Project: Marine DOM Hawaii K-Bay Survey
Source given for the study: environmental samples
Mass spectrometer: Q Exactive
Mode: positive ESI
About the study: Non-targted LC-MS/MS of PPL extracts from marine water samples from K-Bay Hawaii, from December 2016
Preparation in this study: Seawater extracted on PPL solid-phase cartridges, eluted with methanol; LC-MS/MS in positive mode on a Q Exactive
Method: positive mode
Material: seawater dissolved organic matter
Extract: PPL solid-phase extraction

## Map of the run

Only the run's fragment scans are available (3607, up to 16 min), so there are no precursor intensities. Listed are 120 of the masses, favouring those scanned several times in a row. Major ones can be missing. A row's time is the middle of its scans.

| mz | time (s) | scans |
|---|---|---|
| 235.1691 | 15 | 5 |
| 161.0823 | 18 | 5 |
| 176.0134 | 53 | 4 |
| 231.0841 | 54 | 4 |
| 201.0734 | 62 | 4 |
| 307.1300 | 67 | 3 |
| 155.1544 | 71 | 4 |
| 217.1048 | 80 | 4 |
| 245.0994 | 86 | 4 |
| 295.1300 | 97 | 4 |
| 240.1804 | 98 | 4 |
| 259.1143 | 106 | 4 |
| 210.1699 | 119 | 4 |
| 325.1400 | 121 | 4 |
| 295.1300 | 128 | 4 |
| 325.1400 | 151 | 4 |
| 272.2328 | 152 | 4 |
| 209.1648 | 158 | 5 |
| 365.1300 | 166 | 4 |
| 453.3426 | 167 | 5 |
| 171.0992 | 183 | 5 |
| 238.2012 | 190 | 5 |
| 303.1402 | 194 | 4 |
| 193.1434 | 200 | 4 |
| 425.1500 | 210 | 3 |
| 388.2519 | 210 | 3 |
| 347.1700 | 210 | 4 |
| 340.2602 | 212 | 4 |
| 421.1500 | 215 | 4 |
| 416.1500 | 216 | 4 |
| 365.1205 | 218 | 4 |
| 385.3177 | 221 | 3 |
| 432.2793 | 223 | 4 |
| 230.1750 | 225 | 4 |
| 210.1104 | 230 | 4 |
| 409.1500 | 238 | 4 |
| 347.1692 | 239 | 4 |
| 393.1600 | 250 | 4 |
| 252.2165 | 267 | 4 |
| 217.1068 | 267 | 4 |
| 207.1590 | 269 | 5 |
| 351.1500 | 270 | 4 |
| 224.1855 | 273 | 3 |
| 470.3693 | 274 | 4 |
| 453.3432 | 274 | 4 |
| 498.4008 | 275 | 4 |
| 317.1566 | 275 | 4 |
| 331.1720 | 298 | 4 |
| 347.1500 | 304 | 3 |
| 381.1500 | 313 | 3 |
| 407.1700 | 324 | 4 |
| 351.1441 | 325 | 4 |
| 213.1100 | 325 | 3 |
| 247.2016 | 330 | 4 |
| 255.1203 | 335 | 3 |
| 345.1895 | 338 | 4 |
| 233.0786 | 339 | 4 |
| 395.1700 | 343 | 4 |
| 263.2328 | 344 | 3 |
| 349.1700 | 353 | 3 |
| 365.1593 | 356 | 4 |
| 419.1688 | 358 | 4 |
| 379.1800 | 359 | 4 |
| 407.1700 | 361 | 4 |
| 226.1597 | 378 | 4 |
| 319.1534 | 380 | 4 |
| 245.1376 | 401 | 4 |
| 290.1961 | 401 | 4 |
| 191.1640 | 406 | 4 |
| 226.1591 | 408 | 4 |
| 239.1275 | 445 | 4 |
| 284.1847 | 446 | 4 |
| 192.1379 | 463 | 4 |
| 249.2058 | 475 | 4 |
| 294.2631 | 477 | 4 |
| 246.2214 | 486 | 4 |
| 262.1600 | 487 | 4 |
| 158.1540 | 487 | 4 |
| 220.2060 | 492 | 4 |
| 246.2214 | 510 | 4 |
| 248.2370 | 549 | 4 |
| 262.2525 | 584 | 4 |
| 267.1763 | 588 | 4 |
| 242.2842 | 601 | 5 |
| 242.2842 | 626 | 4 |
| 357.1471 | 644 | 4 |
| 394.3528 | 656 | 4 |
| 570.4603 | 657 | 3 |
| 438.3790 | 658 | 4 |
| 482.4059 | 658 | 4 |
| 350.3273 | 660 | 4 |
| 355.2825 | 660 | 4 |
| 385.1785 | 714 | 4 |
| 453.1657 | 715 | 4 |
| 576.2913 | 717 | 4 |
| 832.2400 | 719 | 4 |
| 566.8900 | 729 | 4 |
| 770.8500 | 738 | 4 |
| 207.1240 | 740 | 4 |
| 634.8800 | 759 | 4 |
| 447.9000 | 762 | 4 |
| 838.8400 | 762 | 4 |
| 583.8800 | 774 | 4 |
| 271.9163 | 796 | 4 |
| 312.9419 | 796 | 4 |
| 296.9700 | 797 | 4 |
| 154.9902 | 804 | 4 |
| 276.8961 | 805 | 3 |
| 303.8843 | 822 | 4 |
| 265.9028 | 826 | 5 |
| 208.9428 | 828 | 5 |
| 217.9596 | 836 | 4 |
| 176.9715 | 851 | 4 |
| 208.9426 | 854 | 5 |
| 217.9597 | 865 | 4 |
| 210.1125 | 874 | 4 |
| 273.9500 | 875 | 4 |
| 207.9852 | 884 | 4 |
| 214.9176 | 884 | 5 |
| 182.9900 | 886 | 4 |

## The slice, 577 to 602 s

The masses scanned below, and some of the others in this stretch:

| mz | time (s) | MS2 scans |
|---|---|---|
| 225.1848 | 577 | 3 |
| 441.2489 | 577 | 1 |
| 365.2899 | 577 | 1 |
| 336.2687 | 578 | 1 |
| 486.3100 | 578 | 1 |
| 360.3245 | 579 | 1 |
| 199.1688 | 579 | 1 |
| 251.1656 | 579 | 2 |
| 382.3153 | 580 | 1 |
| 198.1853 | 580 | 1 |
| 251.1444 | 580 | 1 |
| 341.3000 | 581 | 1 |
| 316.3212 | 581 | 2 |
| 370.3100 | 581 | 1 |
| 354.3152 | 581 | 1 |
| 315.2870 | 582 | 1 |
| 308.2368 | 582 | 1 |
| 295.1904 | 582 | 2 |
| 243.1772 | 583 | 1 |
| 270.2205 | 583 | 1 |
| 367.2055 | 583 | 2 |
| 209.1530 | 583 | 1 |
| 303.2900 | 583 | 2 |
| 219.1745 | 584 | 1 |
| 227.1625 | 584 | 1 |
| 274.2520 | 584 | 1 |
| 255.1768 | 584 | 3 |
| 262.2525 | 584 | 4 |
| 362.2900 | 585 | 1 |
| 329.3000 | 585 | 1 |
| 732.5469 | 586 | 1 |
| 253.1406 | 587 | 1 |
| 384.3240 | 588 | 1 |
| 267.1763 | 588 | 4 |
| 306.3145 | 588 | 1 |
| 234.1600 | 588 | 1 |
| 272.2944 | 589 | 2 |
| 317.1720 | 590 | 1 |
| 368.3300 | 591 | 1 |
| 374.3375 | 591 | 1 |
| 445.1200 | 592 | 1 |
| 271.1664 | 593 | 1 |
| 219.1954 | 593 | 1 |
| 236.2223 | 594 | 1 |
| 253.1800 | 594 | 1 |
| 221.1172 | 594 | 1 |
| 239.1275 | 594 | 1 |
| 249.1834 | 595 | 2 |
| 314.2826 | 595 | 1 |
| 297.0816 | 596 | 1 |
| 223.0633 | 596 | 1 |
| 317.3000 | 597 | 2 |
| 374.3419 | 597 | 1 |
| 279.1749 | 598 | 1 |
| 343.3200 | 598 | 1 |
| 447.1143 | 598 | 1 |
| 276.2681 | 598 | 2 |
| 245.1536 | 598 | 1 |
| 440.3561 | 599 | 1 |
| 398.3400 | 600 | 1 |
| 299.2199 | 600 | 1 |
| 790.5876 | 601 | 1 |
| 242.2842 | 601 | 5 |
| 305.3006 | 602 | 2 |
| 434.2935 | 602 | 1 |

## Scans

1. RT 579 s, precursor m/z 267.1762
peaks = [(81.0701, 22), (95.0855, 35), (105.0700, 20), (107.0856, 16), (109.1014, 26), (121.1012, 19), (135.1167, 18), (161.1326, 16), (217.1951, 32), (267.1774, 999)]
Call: Ion formula probably C16H27OS+.
Annotated peaks: 81.0701 C6H9+; 95.0855 C7H11+; 105.0700 C8H9+; 107.0856 C8H11+; 109.1014 C8H13+; 121.1012 C9H13+; 135.1167 C10H15+; 161.1326 C12H17+; 217.1951 C16H25+; 267.1774 C16H27OS+ precursor

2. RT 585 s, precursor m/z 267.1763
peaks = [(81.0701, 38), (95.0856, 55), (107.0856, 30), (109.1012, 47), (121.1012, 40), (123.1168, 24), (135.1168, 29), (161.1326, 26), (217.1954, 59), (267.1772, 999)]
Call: Ion formula probably C16H27OS+.
Annotated peaks: 81.0701 C6H9+; 95.0856 C7H11+; 107.0856 C8H11+; 109.1012 C8H13+; 121.1012 C9H13+; 123.1168 C9H15+; 135.1168 C10H15+; 161.1326 C12H17+; 217.1954 C16H25+; 267.1772 C16H27OS+ precursor

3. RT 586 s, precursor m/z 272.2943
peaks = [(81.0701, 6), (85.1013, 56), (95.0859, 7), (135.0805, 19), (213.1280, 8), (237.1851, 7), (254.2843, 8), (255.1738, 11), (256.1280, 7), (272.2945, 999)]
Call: Likely formula C17H37NO ([M+H]+, ion C17H38NO+).
Annotated peaks: 81.0701 C6H9+; 85.1013 C6H13+; 95.0859 C7H11+; 254.2843 C17H36N+; 272.2945 C17H38NO+ precursor
Structure candidates for C17H37NO [M+H]+, most likely first: N-heptadecylhydroxylamine, CCCCCCCCCCCCCCCCCNO: 0.25; CCCCCCCCCCCCCC(C)NCCO (in silico): 0.07; other: 0.68

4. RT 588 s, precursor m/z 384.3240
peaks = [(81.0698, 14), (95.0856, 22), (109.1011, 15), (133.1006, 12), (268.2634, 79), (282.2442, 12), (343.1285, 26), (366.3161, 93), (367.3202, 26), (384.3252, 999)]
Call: Ion formula probably C26H42NO+. A better scan would help confirm this.
Annotated peaks: 81.0698 C6H9+; 95.0856 C7H11+; 109.1011 C8H13+; 133.1006 C10H13+; 268.2634 C17H34NO+; 366.3161 C26H40N+; 384.3252 C26H42NO+ precursor

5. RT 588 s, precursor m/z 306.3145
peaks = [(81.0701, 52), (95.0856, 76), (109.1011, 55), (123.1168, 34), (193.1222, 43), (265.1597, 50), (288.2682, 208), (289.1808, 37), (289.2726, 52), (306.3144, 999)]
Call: Low-mass fragments fit 123.1168 C9H15+, 109.1011 C8H13+, 95.0856 C7H11+, 81.0701 C6H9+. No confident formula. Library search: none.

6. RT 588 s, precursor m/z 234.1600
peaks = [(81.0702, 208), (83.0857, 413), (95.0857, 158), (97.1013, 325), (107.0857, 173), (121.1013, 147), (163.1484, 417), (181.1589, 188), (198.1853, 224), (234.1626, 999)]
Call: Ion formula probably C12H25ClNO+. A better scan would help confirm this.
Annotated peaks: 81.0702 C6H9+; 83.0857 C6H11+; 95.0857 C7H11+; 97.1013 C7H13+; 107.0857 C8H11+; 121.1013 C9H13+; 198.1853 C12H24NO+; 234.1626 C12H25ClNO+ precursor

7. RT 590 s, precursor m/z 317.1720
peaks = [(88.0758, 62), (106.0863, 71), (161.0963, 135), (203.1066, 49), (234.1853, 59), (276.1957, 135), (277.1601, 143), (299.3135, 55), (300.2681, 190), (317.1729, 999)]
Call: Ion formula probably C17H26NaO4+.

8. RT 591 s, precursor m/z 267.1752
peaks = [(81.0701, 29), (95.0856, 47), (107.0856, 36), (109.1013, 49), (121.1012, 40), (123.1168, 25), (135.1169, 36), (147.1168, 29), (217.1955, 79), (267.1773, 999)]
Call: Ion formula probably C16H27OS+.
Annotated peaks: 81.0701 C6H9+; 95.0856 C7H11+; 107.0856 C8H11+; 109.1013 C8H13+; 121.1012 C9H13+; 123.1168 C9H15+; 135.1169 C10H15+; 147.1168 C11H15+; 217.1955 C16H25+; 267.1773 C16H27OS+ precursor

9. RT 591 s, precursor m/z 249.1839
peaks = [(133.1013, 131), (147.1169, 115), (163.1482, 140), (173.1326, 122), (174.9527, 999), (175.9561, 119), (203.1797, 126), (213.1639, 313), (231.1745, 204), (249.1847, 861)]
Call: Likely formula C16H24O2 ([M+H]+, ion C16H25O2+).
Annotated peaks: 133.1013 C10H13+; 147.1169 C11H15+; 163.1482 C12H19+; 173.1326 C13H17+; 203.1797 C15H23+; 213.1639 C16H21+; 231.1745 C16H23O+; 249.1847 C16H25O2+ precursor

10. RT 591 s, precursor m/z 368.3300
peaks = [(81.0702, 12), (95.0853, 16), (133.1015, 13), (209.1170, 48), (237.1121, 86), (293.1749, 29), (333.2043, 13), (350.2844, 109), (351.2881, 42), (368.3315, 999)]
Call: Low-mass fragments fit 133.1015 C10H13+, 95.0853 C7H11+, 81.0702 C6H9+. No confident formula. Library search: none.

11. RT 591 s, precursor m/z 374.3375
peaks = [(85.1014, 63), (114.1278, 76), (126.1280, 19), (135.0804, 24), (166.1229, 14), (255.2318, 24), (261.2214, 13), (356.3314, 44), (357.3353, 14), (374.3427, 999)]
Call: Low-mass fragments fit 126.1280 C8H16N+, 114.1278 C7H16N+, 85.1014 C6H13+. No confident formula. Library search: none.

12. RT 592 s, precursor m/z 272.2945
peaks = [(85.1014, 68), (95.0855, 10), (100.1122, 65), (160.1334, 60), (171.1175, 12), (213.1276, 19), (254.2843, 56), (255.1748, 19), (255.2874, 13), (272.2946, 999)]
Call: Likely formula C17H37NO ([M+H]+, ion C17H38NO+).
Annotated peaks: 85.1014 C6H13+; 95.0855 C7H11+; 100.1122 C6H14N+; 254.2843 C17H36N+; 272.2946 C17H38NO+ precursor

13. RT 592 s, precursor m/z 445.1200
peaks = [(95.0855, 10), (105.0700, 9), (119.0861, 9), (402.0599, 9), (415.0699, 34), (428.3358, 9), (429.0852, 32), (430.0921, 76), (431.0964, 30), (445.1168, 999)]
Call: Low-mass fragments fit 119.0861 C9H11+, 105.0700 C8H9+, 95.0855 C7H11+. No confident formula. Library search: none.

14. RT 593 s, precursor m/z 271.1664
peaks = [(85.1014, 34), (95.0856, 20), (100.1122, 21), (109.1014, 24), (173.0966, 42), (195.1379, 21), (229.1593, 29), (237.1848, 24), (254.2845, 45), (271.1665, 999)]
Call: Comes out with scan 9, and together they fit one molecule, C16H24O2, as [M+H]+ there and [M+Na]+ here. The ion is then C16H24NaO2+.
Annotated peaks: 85.1014 C6H13+; 95.0856 C7H11+; 109.1014 C8H13+; 173.0966 C12H13O+; 195.1379 C12H19O2+; 229.1593 C16H21O+; 271.1665 C16H24NaO2+ precursor

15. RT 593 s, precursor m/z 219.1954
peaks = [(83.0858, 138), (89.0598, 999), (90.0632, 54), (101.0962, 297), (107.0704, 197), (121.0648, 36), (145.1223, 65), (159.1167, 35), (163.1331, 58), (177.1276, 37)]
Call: Tentatively 1-[2-(2-butoxyethoxy)ethoxy]butane, CCCCOCCOCCOCCCC or a related isomer (C12H26O3, [M+H]+).
Annotated peaks: 83.0858 C6H11+; 101.0962 C6H13O+; 107.0704 C4H11O3+; 145.1223 C8H17O2+; 163.1331 C8H19O3+

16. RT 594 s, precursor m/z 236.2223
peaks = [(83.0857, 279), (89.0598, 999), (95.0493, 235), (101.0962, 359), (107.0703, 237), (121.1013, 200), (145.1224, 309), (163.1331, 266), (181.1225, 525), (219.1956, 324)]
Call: Comes out with scan 15, and together they fit one molecule, C12H26O3, as [M+H]+ there and [M+NH4]+ here. [M+NH4]+ of C12H26O3; best candidate, uncertain: 1-[2-(2-butoxyethoxy)ethoxy]butane, CCCCOCCOCCOCCCC.
Annotated peaks: 83.0857 C6H11+; 101.0962 C6H13O+; 107.0703 C4H11O3+; 121.1013 C9H13+; 163.1331 C8H19O3+; 219.1956 C12H27O3+
Structure candidates for C12H26O3 [M+NH4]+, most likely first: 1-[2-(2-butoxyethoxy)ethoxy]butane, CCCCOCCOCCOCCCC: 0.69; other: 0.31

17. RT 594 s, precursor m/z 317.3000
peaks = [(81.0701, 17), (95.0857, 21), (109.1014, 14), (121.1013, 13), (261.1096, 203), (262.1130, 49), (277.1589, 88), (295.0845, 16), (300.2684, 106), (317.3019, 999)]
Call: Low-mass fragments fit 109.1014 C8H13+, 95.0857 C7H11+, 81.0701 C6H9+. No confident formula. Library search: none.

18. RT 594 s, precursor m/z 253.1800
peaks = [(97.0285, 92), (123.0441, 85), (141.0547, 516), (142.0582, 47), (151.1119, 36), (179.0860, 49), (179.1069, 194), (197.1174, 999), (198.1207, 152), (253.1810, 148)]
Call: Likely formula C15H24O3 ([M+H]+, ion C15H25O3+).
Annotated peaks: 97.0285 C5H5O2+; 123.0441 C7H7O2+; 141.0547 C7H9O3+; 179.1069 C11H15O2+; 197.1174 C11H17O3+; 253.1810 C15H25O3+ precursor

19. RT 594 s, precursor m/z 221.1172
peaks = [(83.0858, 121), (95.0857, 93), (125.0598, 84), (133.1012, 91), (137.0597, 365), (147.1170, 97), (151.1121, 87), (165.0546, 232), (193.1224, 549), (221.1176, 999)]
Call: Ion formula C13H17O3+; adduct and structure open. This ion alone may not settle the call.
Annotated peaks: 83.0858 C6H11+; 95.0857 C7H11+; 125.0598 C7H9O2+; 133.1012 C10H13+; 137.0597 C8H9O2+; 147.1170 C11H15+; 151.1121 C10H15O+; 165.0546 C9H9O3+; 193.1224 C12H17O2+; 221.1176 C13H17O3+ precursor

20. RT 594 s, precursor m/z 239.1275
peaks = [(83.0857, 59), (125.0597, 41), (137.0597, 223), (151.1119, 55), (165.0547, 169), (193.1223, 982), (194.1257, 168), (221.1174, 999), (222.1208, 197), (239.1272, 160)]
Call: Likely formula C13H18O4 ([M+H]+, ion C13H19O4+).
Annotated peaks: 83.0857 C6H11+; 125.0597 C7H9O2+; 137.0597 C8H9O2+; 151.1119 C10H15O+; 165.0547 C9H9O3+; 193.1223 C12H17O2+; 221.1174 C13H17O3+; 239.1272 C13H19O4+ precursor

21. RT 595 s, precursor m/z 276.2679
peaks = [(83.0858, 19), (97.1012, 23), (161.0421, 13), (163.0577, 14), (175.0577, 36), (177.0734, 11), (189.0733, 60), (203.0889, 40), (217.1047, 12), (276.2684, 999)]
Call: Ion formula probably C19H34N+.

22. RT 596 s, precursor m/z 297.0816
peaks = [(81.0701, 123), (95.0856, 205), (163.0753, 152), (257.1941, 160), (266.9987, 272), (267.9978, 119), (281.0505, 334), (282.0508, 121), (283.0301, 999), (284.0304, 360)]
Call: Low-mass fragments fit 95.0856 C7H11+, 81.0701 C6H9+. No confident formula. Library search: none.

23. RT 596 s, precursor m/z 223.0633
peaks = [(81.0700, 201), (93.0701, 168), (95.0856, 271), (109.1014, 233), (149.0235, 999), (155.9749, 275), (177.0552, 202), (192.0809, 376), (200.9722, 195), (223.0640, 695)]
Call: Low-mass fragments fit 95.0856 C7H11+, 93.0701 C7H9+, 81.0700 C6H9+. No confident formula. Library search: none.

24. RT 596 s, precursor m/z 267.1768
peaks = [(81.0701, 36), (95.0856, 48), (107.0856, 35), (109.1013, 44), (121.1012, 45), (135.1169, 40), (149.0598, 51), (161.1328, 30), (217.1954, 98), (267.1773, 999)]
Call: Ion formula probably C16H27OS+. A better scan would help confirm this.
Annotated peaks: 81.0701 C6H9+; 95.0856 C7H11+; 107.0856 C8H11+; 109.1013 C8H13+; 121.1012 C9H13+; 135.1169 C10H15+; 161.1328 C12H17+; 217.1954 C16H25+; 267.1773 C16H27OS+ precursor

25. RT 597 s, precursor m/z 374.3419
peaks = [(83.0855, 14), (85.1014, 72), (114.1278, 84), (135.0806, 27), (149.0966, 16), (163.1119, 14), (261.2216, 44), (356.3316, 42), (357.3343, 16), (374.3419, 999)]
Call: Likely formula C25H43NO ([M+H]+, ion C25H44NO+).
Annotated peaks: 83.0855 C6H11+; 85.1014 C6H13+; 114.1278 C7H16N+; 135.0806 C9H11O+; 149.0966 C10H13O+; 163.1119 C11H15O+; 261.2216 C18H29O+; 356.3316 C25H42N+; 374.3419 C25H44NO+ precursor

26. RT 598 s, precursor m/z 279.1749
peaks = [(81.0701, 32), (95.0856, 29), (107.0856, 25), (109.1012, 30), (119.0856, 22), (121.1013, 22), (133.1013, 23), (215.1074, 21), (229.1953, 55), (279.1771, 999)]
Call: Low-mass fragments fit 133.1013 C10H13+, 121.1013 C9H13+, 119.0856 C9H11+, 109.1012 C8H13+, 107.0856 C8H11+, 95.0856 C7H11+, 81.0701 C6H9+. No confident formula. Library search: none.

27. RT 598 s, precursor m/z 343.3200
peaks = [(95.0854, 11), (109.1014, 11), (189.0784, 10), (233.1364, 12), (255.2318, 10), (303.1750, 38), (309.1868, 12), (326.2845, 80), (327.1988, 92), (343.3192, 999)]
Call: Ion formula probably C21H43O3+. A better scan would help confirm this.

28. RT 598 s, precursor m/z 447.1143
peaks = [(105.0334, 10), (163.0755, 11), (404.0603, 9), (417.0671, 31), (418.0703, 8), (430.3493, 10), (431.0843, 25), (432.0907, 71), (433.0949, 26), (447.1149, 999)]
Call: Tentative formulas, best first: C18H23O13+, score 0.47. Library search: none.

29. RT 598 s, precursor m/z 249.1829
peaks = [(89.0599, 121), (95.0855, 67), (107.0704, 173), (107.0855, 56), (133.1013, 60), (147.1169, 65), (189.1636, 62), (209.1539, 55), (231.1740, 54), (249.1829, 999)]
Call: Low-mass fragments fit 107.0855 C8H11+, 107.0704 C4H11O3+, 95.0855 C7H11+, 89.0599 C4H9O2+. No confident formula. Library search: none.

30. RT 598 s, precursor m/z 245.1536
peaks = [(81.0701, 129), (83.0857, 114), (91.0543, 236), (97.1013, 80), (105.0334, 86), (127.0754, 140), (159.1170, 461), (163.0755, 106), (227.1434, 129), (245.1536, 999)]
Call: Ion formula C16H21O2+; adduct and structure open.
Annotated peaks: 81.0701 C6H9+; 83.0857 C6H11+; 91.0543 C7H7+; 97.1013 C7H13+; 105.0334 C7H5O+; 127.0754 C7H11O2+; 159.1170 C12H15+; 163.0755 C10H11O2+; 227.1434 C16H19O+; 245.1536 C16H21O2+ precursor

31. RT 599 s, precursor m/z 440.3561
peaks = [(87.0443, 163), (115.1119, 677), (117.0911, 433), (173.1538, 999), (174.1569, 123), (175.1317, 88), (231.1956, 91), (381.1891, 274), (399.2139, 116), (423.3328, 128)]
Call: Likely formula C22H46O7 ([M+NH4]+, ion C22H50NO7+). A better scan would help confirm this.
Annotated peaks: 87.0443 C4H7O2+; 115.1119 C7H15O+; 117.0911 C6H13O2+; 173.1538 C10H21O2+; 231.1956 C13H27O3+; 423.3328 C22H47O7+
Structure candidates for C22H46O7 [M+NH4]+, most likely first: CCCCCCCCCCOCCOCCOCCOCCOCCOCCO: 0.29; CC(C)CCCCCCCOCCOCCOCCOCCOCCOCCO: 0.04; other: 0.67

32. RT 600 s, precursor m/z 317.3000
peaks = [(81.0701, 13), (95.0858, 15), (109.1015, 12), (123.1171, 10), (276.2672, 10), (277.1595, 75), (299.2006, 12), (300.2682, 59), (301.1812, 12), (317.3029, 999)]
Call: Low-mass fragments fit 109.1015 C8H13+, 95.0858 C7H11+, 81.0701 C6H9+. No confident formula. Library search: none.

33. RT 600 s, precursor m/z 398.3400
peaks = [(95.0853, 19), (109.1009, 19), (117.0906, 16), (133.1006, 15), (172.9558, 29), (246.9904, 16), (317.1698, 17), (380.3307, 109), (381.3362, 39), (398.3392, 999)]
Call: Mass differences fit H2O to 380.3307. Low-mass fragments fit 133.1006 C10H13+, 109.1009 C8H13+, 95.0853 C7H11+. No confident formula. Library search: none.

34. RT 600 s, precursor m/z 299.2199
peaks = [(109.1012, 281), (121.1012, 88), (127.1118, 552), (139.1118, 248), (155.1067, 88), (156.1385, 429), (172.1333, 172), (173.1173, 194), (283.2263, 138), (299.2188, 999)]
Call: Likely formula C15H32O4 ([M+Na]+, ion C15H32NaO4+). This ion alone may not settle the call.
Annotated peaks: 109.1012 C8H13+; 121.1012 C9H13+; 127.1118 C8H15O+; 139.1118 C9H15O+; 155.1067 C9H15O2+; 173.1173 C9H17O3+; 299.2188 C15H32NaO4+ precursor

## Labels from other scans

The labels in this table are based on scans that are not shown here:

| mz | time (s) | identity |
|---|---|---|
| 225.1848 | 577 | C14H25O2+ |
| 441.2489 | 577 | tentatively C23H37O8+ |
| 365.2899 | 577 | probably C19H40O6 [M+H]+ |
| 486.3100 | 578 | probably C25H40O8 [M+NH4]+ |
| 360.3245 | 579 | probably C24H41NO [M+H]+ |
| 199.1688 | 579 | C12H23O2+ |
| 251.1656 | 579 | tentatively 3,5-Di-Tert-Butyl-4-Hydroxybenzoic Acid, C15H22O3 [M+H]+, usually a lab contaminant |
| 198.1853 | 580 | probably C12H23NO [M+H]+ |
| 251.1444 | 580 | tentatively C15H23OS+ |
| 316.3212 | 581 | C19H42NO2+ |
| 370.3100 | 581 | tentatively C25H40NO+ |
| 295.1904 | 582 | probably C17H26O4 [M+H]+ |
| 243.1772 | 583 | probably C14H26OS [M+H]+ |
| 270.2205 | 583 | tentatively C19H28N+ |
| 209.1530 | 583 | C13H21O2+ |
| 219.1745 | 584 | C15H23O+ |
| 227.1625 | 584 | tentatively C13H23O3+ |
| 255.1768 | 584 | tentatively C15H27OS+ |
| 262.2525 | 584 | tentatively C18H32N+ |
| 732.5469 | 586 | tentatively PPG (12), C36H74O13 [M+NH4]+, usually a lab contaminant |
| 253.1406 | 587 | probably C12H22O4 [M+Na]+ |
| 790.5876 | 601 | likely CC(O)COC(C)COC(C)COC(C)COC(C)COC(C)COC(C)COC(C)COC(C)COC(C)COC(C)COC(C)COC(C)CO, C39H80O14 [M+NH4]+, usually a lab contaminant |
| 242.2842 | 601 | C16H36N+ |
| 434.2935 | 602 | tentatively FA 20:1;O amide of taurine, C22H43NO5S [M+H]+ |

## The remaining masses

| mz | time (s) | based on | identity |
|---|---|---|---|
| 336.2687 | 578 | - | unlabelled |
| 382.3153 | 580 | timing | probably [M+NH4]+ of the molecule that gives 365.2899 (C19H40O6) |
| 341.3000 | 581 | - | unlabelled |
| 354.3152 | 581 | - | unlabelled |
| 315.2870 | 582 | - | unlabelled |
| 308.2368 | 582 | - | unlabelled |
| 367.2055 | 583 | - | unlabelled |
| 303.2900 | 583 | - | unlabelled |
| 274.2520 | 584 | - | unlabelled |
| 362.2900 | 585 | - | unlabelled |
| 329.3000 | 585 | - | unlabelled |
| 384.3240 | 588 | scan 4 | tentatively C26H42NO+ |
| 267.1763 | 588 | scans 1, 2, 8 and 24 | tentatively C16H27OS+ |
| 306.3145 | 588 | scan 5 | unlabelled |
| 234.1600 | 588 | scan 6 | tentatively C12H25ClNO+ |
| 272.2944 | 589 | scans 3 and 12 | probably C17H37NO [M+H]+ |
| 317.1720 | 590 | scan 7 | tentatively C17H26NaO4+ |
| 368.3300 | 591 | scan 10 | unlabelled |
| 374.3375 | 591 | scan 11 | unlabelled |
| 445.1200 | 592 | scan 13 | unlabelled |
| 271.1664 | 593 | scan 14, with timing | probably [M+Na]+ of the molecule that gives 249.1834 (C16H24O2) |
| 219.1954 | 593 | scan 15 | tentatively 1-[2-(2-butoxyethoxy)ethoxy]butane or an isomer, C12H26O3 [M+H]+, usually a lab contaminant |
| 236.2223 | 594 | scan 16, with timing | probably [M+NH4]+ of the molecule that gives 219.1954 (tentatively 1-[2-(2-butoxyethoxy)ethoxy]butane or an isomer), usually a lab contaminant |
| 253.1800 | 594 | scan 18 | probably C15H24O3 [M+H]+ |
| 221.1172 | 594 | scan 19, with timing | probably [M+H-H2O]+ of the molecule that gives 239.1275 (C13H18O4) |
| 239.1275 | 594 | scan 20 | probably C13H18O4 [M+H]+ |
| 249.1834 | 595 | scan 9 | probably C16H24O2 [M+H]+ |
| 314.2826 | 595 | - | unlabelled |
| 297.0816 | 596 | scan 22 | unlabelled |
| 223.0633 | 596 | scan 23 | unlabelled |
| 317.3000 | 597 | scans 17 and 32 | unlabelled |
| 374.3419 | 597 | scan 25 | probably C25H43NO [M+H]+ |
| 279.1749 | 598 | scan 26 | unlabelled |
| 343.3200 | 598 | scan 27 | tentatively C21H43O3+ |
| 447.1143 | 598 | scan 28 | unlabelled |
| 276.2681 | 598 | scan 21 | tentatively C19H34N+ |
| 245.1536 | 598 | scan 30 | C16H21O2+ |
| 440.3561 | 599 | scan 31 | probably C22H46O7 [M+NH4]+ |
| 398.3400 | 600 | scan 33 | unlabelled |
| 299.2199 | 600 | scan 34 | probably C15H32O4 [M+Na]+ |
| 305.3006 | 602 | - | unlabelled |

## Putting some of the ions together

- At 577 s, 2 masses probably come from one molecule, C19H40O6: 365.2899 [M+H]+ and 382.3153 [M+NH4]+.
- At 593 s, 2 masses probably come from one molecule, tentatively 1-[2-(2-butoxyethoxy)ethoxy]butane or an isomer (C12H26O3), usually a lab contaminant: 219.1954 [M+H]+ and 236.2223 [M+NH4]+.
- At 594 s, 2 masses probably come from one molecule, C13H18O4: 239.1275 [M+H]+ and 221.1172 [M+H-H2O]+.
- At 595 s, 2 masses probably come from one molecule, C16H24O2: 249.1834 [M+H]+ and 271.1664 [M+Na]+.